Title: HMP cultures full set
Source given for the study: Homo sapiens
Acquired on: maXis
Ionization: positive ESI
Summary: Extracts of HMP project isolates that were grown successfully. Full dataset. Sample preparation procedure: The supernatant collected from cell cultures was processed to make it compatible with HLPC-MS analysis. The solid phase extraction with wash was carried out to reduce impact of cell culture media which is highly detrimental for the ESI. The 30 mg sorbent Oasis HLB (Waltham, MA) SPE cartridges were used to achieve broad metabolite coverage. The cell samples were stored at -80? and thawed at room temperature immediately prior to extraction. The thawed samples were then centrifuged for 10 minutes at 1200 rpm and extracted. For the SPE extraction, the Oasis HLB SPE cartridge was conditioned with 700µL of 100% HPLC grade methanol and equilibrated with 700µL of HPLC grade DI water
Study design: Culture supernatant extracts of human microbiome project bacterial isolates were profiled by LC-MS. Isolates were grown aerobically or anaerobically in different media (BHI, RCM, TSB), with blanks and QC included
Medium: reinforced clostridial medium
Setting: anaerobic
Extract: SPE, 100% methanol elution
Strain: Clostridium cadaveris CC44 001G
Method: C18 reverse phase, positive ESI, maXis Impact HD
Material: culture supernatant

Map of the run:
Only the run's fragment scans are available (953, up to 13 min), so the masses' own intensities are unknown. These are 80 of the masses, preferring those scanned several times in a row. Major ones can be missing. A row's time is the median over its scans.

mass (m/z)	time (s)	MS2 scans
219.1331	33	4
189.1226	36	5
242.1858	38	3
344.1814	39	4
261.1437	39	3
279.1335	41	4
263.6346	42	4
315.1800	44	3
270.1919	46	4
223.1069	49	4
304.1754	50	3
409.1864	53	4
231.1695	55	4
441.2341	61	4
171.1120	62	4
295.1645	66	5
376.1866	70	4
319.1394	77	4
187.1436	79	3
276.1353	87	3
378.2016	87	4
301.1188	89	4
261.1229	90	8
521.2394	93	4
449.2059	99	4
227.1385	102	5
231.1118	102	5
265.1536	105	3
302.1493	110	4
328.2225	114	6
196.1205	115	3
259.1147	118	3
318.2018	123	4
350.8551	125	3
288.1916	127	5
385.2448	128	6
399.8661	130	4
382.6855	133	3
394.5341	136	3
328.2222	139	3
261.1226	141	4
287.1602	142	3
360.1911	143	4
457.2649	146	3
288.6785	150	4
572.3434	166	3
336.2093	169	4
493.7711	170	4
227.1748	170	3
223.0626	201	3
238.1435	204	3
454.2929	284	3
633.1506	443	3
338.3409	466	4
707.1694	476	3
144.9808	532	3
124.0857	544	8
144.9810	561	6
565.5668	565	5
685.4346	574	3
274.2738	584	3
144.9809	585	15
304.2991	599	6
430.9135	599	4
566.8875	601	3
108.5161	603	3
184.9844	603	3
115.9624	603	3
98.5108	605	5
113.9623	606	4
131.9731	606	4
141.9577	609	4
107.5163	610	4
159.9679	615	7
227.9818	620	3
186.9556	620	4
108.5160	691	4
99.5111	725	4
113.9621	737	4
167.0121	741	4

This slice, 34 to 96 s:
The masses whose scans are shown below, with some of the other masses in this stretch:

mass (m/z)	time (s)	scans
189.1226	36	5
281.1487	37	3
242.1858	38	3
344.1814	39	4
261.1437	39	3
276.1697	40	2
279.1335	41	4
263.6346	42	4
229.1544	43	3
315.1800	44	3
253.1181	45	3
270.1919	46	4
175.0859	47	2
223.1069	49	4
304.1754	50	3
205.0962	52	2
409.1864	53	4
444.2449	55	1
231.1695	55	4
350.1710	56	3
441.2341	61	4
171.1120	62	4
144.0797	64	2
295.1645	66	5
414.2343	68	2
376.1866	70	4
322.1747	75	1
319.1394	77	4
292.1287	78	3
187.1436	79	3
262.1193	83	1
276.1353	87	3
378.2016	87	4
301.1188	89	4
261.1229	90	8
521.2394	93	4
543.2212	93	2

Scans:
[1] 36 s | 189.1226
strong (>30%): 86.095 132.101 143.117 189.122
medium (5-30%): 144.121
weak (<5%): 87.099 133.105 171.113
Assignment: C8H17N2O3+; most likely C8H16N2O3 as [M+H]+. No structure assigned. Class: Carboxylic acids and derivatives.
Peak assignments: 86.095 C5H12N+; 132.101 C6H14NO2+ loss of C2H3NO; 143.117 C7H15N2O+ loss of CH2O2; 171.113 C8H15N2O2+ loss of H2O; 189.122 C8H17N2O3+ (precursor)
Structure candidates for C8H16N2O3 [M+H]+, most likely first: Gly-Ile, CCC(C)C(NC(=O)CN)C(=O)O: 15%; Gly-Leu, CC(C)CC(NC(=O)CN)C(=O)O: 12%; other: 73%

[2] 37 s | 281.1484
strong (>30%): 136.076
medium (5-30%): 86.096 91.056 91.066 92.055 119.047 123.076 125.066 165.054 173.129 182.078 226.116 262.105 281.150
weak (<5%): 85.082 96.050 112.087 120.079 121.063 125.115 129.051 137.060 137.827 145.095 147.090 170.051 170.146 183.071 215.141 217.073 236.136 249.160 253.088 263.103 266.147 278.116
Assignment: C14H21N2O4+; most likely C14H20N2O4 as [M+H]+. No structure assigned. Class: Carboxylic acids and derivatives.
Peak assignments: 86.096 C5H12N+; 119.047 C8H7O+; 123.076 C3H11N2O3+; 136.076 C8H10NO+; 137.060 C8H9O2+; 165.054 C9H9O3+; 281.150 C14H21N2O4+ (precursor)

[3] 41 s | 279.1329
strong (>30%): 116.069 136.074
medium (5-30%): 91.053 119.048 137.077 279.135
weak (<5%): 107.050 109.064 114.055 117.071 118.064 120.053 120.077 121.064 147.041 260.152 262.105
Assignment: C14H18N2O4, seen as [M+H]+. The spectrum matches tyrosyl-proline, NC(Cc1ccc(O)cc1)C(=O)N1CCCC1C(=O)O (MSI level 2). (Carboxylic acids and derivatives).
Peak assignments: 91.053 C7H7+ benzyl/tropylium; 114.055 C5H8NO2+ from *N1CCCC1C(=O)O; 116.069 C5H10NO2+ from *N1CCCC1C(=O)O; 119.048 C8H7O+; 121.064 C8H9O+; 136.074 C8H10NO+ tyrosine immonium; 262.105 C14H16NO4+ loss of NH3; 279.135 C14H19N2O4+ (precursor)

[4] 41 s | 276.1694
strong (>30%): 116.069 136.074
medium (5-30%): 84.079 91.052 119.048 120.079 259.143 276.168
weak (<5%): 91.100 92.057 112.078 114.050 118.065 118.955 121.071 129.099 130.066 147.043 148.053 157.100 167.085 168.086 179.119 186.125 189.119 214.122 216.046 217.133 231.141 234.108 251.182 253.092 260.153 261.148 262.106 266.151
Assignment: The ion is C15H22N3O2+. Class: Carboxylic acids and derivatives.
Peak assignments: 116.069 C5H10NO2+; 119.048 C8H7O+; 120.079 C8H10N+; 136.074 C8H10NO+; 147.043 C9H7O2+; 259.143 C15H19N2O2+ loss of NH3; 276.168 C15H22N3O2+ (precursor)
Structure candidates for C15H21N3O2 [M+H]+, most likely first: 3-(4-aminobutyl)-6-benzylpiperazine-2,5-dione, NCCCCC1NC(=O)C(Cc2ccccc2)NC1=O: 22%; CC(C)C1(C)N=C(C(N)Cc2ccc(O)cc2)NC1=O: 6%; other: 72%

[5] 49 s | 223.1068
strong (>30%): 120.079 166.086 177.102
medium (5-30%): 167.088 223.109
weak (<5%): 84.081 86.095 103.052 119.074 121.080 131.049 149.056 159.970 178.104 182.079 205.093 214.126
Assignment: Putatively Glycyl-L-phenylalanine (C11H14N2O3, [M+H]+): NCC(=O)NC(Cc1ccccc1)C(=O)O. Compound class: Carboxylic acids and derivatives.
Peak assignments: 103.052 C8H7+; 120.079 C8H10N+ phenylalanine immonium; 131.049 C9H7O+ loss of C2H8N2O2; 166.086 C9H12NO2+ from *NC(Cc1ccccc1)C(=O)O; 177.102 C10H13N2O+ loss of CH2O2

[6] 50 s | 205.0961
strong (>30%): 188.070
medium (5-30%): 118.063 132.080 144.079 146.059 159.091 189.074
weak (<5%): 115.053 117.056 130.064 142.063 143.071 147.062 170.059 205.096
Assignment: C11H12N2O2, seen as [M+H]+. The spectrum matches Tryptophan, NC(Cc1c[nH]c2ccccc12)C(=O)O (MSI level 2). The isomer O=C(O)CNCc1c[nH]c2ccccc12 fits about as well. Compound class: Indoles and derivatives.
Peak assignments: 115.053 C9H7+ loss of C2H6N2O2; 118.063 C8H8N+ loss of C3H5NO2; 130.064 C9H8N+ loss of C2H5NO2; 132.080 C9H10N+ loss of C2H3NO2; 142.063 C10H8N+ loss of CH5NO2; 144.079 C10H10N+ loss of CH3NO2; 146.059 C9H8NO+ loss of C2H5NO; 159.091 C10H11N2+ loss of CH2O2; 170.059 C11H8NO+ loss of H2O + NH3; 188.070 C11H10NO2+ loss of NH3; 205.096 C11H13N2O2+ (precursor)

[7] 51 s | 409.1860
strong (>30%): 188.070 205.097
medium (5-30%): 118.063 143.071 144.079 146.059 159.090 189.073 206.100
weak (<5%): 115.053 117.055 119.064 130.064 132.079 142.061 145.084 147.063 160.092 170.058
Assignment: Elutes with scan 6, and the two masses fit one molecule, C11H12N2O2, as [M+H]+ there and [2M+H]+ here. So this ion is probably C22H25N4O4+.
Peak assignments: 118.063 C8H8N+; 132.079 C9H10N+; 144.079 C10H10N+; 146.059 C9H8NO+; 159.090 C10H11N2+; 188.070 C11H10NO2+; 205.097 C11H13N2O2+

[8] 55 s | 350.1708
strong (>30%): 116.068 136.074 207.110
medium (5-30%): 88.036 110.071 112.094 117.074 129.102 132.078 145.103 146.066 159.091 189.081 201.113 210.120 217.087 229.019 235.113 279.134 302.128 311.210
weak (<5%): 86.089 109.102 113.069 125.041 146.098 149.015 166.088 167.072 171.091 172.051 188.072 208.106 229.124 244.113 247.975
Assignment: C17H24N3O5+; most likely C17H23N3O5 as [M+H]+. No structure assigned.
Peak assignments: 110.071 C5H8N3+; 113.069 C5H9N2O+; 129.102 C6H13N2O+; 136.074 C8H10NO+; 159.091 C10H11N2+; 171.091 C11H11N2+; 279.134 C17H17N3O+•
Structure candidates for C17H23N3O5 [M+H]+, most likely first: Tyr-Ala-Pro, CC(NC(=O)C(N)Cc1ccc(O)cc1)C(=O)N1CCCC1C(=O)O: 20%; Ala-Tyr-Pro, CC(N)C(=O)NC(Cc1ccc(O)cc1)C(=O)N1CCCC1C(=O)O: 15%; Ser-Phe-Pro, NC(CO)C(=O)NC(Cc1ccccc1)C(=O)N1CCCC1C(=O)O: 8%; other: 57%

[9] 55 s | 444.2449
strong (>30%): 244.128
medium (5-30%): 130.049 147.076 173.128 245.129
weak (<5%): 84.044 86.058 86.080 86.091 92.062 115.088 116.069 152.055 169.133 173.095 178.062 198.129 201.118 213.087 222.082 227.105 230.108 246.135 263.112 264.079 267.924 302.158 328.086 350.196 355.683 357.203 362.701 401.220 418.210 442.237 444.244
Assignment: C19H34N5O7+; most likely C19H33N5O7 as [M+H]+. No structure assigned.
Peak assignments: 130.049 C5H8NO3+; 147.076 C5H11N2O3+; 173.128 C8H17N2O2+; 244.128 C10H18N3O4+
Structure candidates for C19H33N5O7 [M+H]+, most likely first: CCC(C)C(NC(=O)C(N)CO)C(=O)N1CCCC1C(=O)NC(CCC(N)=O)C(=O)O (in silico): 13%; CC(C)CC(NC(=O)C(N)CO)C(=O)N1CCCC1C(=O)NC(CCC(N)=O)C(=O)O (in silico): 6%; other: 81%

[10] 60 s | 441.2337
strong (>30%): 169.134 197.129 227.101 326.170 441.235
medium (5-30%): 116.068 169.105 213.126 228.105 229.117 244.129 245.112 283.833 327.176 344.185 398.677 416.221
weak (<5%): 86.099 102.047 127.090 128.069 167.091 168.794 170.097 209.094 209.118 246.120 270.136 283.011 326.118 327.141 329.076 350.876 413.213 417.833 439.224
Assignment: C20H33N4O7+; most likely C20H32N4O7 as [M+H]+. No structure assigned. Class: Polypeptides.
Peak assignments: 128.069 C6H10NO2+; 169.134 C9H17N2O+; 209.094 C15H13O+; 213.126 C15H17O+; 227.101 C10H15N2O4+; 229.117 C10H17N2O4+; 245.112 C10H17N2O5+; 246.120 C13H16N3O2+; 441.235 C20H33N4O7+ (precursor)
Structure candidates for C20H32N4O7 [M+H]+, most likely first: CC(C)C(NC(=O)C1CCCN1)C(=O)NC(CCC(=O)O)C(=O)N1CCCC1C(=O)O (in silico): 22%; other: 78%

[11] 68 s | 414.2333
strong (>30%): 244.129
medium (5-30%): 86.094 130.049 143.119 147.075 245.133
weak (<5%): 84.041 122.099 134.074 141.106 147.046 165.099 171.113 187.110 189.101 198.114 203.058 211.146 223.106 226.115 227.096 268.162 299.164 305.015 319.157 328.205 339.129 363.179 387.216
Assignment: C18H32N5O6+; most likely C18H31N5O6 as [M+H]+. No structure assigned. Class: Polypeptides.
Peak assignments: 130.049 C5H8NO3+; 147.075 C5H11N2O3+
Structure candidates for C18H31N5O6 [M+H]+, most likely first: CCC(C)C(NC(=O)CN)C(=O)N1CCCC1C(=O)NC(CCC(N)=O)C(=O)O (in silico): 11%; CC(C)CC(NC(=O)CN)C(=O)N1CCCC1C(=O)NC(CCC(N)=O)C(=O)O (in silico): 5%; other: 84%

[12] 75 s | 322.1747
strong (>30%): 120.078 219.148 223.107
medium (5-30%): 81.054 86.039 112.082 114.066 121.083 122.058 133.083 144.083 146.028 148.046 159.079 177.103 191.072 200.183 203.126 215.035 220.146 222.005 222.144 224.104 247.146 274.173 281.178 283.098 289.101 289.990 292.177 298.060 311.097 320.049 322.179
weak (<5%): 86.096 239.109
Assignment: C16H24N3O4+; most likely C16H23N3O4 as [M+H]+. No structure assigned.
Peak assignments: 86.096 C5H12N+; 114.066 C4H8N3O+; 159.079 C11H11O+; 203.126 C10H19O4+; 219.148 C13H19N2O+; 222.144 C8H20N3O4+; 223.107 C11H15N2O3+ loss of C5H9NO; 224.104 C15H14NO+
Structure candidates for C16H23N3O4 [M+H]+, most likely first: Phe-Val-Gly, CC(C)C(NC(=O)C(N)Cc1ccccc1)C(=O)NCC(=O)O: 18%; Val-Phe-Gly, CC(C)C(N)C(=O)NC(Cc1ccccc1)C(=O)NCC(=O)O: 7%; Phe-Gly-Val, CC(C)C(NC(=O)CNC(=O)C(N)Cc1ccccc1)C(=O)O: 5%; other: 70%

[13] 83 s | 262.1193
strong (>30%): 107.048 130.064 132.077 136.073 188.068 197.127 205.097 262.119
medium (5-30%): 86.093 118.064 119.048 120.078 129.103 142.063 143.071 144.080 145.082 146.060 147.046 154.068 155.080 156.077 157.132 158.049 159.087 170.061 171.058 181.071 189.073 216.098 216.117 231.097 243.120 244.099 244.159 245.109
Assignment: The ion is C13H16N3O3+. Class: Carboxylic acids and derivatives. May be an in-source fragment.
Peak assignments: 107.048 C7H7O+; 118.064 C8H8N+; 119.048 C8H7O+; 130.064 C9H8N+; 142.063 C10H8N+; 143.071 C10H9N+•; 144.080 C10H10N+; 146.060 C9H8NO+; 155.080 C7H11N2O2+; 188.068 C11H10NO2+ loss of C2H6N2O; 205.097 C11H13N2O2+ loss of C2H3NO; 262.119 C13H16N3O3+ (precursor)

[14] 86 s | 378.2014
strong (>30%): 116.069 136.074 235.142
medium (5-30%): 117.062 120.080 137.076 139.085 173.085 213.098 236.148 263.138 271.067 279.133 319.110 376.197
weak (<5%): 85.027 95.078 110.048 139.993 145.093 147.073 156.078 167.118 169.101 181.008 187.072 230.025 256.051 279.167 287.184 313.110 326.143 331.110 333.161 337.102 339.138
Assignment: C19H28N3O5+; most likely C19H27N3O5 as [M+H]+. No structure assigned. Class: Carboxylic acids and derivatives.
Peak assignments: 116.069 C5H10NO2+; 120.080 C8H10N+; 136.074 C8H10NO+; 139.085 C7H11N2O+; 235.142 C13H19N2O2+; 263.138 C14H19N2O3+; 279.133 C14H19N2O4+ loss of C5H9NO; 279.167 C15H23N2O3+ loss of C4H5NO2
Structure candidates for C19H27N3O5 [M+H]+, most likely first: Tyr-Val-Pro, CC(C)C(NC(=O)C(N)Cc1ccc(O)cc1)C(=O)N1CCCC1C(=O)O: 14%; Val-Tyr-Pro, CC(C)C(N)C(=O)NC(Cc1ccc(O)cc1)C(=O)N1CCCC1C(=O)O: 7%; other: 79%

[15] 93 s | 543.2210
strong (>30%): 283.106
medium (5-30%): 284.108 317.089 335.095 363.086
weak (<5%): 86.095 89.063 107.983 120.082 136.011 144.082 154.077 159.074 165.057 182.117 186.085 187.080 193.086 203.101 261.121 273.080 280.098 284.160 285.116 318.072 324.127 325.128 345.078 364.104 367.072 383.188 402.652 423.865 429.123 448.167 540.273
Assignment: The ion is C28H32N4NaO6+. Class: Carboxylic acids and derivatives.
Peak assignments: 363.086 C21H15O6+

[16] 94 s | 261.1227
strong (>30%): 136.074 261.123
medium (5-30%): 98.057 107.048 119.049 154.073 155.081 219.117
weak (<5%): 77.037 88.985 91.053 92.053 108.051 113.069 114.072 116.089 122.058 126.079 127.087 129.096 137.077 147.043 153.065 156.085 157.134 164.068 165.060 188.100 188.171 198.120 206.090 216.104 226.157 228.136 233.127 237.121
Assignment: Tentative: cyclo(tyrosyl-prolyl) (C14H16N2O3, [M+H]+), C1(O)=NC(Cc2ccc(O)cc2)C(=O)N2CCCC12, or a close isomer. Belongs to Organic acids and derivatives / Carboxylic acids and derivatives.
Peak assignments: 91.053 C7H7+; 107.048 C7H7O+; 113.069 C5H9N2O+; 119.049 C8H7O+; 136.074 C8H10NO+; 147.043 C9H7O2+; 153.065 C7H9N2O2+; 154.073 C7H10N2O2+•; 155.081 C7H11N2O2+; 233.127 C13H17N2O2+ loss of CO; 261.123 C14H17N2O3+ (precursor)

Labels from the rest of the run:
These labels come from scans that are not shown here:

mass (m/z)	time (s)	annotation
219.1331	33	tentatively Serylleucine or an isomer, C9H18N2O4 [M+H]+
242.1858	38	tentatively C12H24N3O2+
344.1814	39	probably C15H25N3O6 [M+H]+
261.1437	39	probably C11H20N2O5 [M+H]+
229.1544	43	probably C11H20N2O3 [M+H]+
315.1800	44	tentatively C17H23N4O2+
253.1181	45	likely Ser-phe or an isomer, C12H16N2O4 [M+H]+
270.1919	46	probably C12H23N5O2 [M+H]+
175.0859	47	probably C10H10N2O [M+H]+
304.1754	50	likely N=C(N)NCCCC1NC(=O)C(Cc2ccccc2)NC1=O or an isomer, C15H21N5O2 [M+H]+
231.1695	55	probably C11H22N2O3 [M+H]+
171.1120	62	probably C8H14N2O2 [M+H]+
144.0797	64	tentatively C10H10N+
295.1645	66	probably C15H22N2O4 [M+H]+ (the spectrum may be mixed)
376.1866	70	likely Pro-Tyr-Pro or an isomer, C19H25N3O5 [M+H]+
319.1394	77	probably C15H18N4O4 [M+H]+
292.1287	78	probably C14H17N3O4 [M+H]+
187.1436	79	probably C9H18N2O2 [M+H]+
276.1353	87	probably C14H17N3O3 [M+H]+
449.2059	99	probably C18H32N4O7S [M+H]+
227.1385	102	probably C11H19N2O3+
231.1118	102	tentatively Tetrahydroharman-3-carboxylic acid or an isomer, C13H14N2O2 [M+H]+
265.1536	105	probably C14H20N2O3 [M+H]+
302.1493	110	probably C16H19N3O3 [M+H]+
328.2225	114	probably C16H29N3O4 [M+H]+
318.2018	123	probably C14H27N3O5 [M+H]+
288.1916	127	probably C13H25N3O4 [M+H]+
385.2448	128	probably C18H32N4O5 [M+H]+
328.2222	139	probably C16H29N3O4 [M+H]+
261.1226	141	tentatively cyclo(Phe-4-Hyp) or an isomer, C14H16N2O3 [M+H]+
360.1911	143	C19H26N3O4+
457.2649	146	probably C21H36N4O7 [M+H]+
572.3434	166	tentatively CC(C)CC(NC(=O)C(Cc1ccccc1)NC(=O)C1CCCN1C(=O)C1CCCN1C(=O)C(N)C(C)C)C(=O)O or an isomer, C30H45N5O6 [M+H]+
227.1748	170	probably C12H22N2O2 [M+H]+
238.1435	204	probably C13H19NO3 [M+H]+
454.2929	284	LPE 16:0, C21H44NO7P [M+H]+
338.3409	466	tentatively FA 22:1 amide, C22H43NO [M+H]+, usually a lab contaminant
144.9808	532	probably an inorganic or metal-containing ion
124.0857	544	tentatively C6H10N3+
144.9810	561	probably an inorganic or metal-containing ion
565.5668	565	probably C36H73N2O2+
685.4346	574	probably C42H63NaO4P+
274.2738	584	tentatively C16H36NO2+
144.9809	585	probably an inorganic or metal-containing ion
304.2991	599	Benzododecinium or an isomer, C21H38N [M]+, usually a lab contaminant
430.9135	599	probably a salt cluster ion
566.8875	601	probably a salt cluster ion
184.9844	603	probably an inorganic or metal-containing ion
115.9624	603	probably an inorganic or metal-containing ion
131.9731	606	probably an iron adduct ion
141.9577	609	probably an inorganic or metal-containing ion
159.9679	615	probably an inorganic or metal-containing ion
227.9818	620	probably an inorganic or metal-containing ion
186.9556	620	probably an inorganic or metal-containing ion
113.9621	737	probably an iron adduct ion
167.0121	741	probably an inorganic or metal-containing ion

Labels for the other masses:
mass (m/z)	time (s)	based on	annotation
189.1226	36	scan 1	probably C8H16N2O3 [M+H]+
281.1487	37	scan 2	probably C14H20N2O4 [M+H]+
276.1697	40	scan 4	C15H22N3O2+
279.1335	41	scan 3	putatively tyrosyl-proline, C14H18N2O4 [M+H]+
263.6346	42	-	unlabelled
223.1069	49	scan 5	putatively Glycyl-L-phenylalanine, C11H14N2O3 [M+H]+
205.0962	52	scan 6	putatively Tryptophan or an isomer, C11H12N2O2 [M+H]+
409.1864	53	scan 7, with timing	probably [2M+H]+ of the molecule that gives 205.0962 (putatively Tryptophan or an isomer)
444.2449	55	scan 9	probably C19H33N5O7 [M+H]+
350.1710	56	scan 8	probably C17H23N3O5 [M+H]+
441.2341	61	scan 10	probably C20H32N4O7 [M+H]+
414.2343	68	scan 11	probably C18H31N5O6 [M+H]+
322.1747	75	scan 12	probably C16H23N3O4 [M+H]+
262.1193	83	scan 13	C13H16N3O3+
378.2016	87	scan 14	probably C19H27N3O5 [M+H]+
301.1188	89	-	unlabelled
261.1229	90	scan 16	tentatively cyclo(tyrosyl-prolyl) or an isomer, C14H16N2O3 [M+H]+
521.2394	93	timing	probably [2M+H]+ of the molecule that gives 261.1229 (tentatively cyclo(tyrosyl-prolyl) or an isomer)
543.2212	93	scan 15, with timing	probably [2M+Na]+ of the molecule that gives 261.1229 (tentatively cyclo(tyrosyl-prolyl) or an isomer)
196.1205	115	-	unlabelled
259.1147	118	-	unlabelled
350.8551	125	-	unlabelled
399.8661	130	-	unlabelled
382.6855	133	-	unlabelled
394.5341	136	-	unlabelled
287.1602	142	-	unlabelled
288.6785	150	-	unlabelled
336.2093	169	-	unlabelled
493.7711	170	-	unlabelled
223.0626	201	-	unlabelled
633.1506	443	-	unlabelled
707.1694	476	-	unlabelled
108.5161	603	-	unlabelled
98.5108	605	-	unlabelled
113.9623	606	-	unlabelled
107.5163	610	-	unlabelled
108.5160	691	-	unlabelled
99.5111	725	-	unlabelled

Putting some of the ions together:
- At 52 s, 2 masses probably come from one molecule, putatively Tryptophan or an isomer (C11H12N2O2): 205.0962 [M+H]+ and 409.1864 [2M+H]+.
- At 90 s, 3 masses probably come from one molecule, tentatively cyclo(tyrosyl-prolyl) or an isomer (C14H16N2O3): 261.1229 [M+H]+, 521.2394 [2M+H]+ and 543.2212 [2M+Na]+.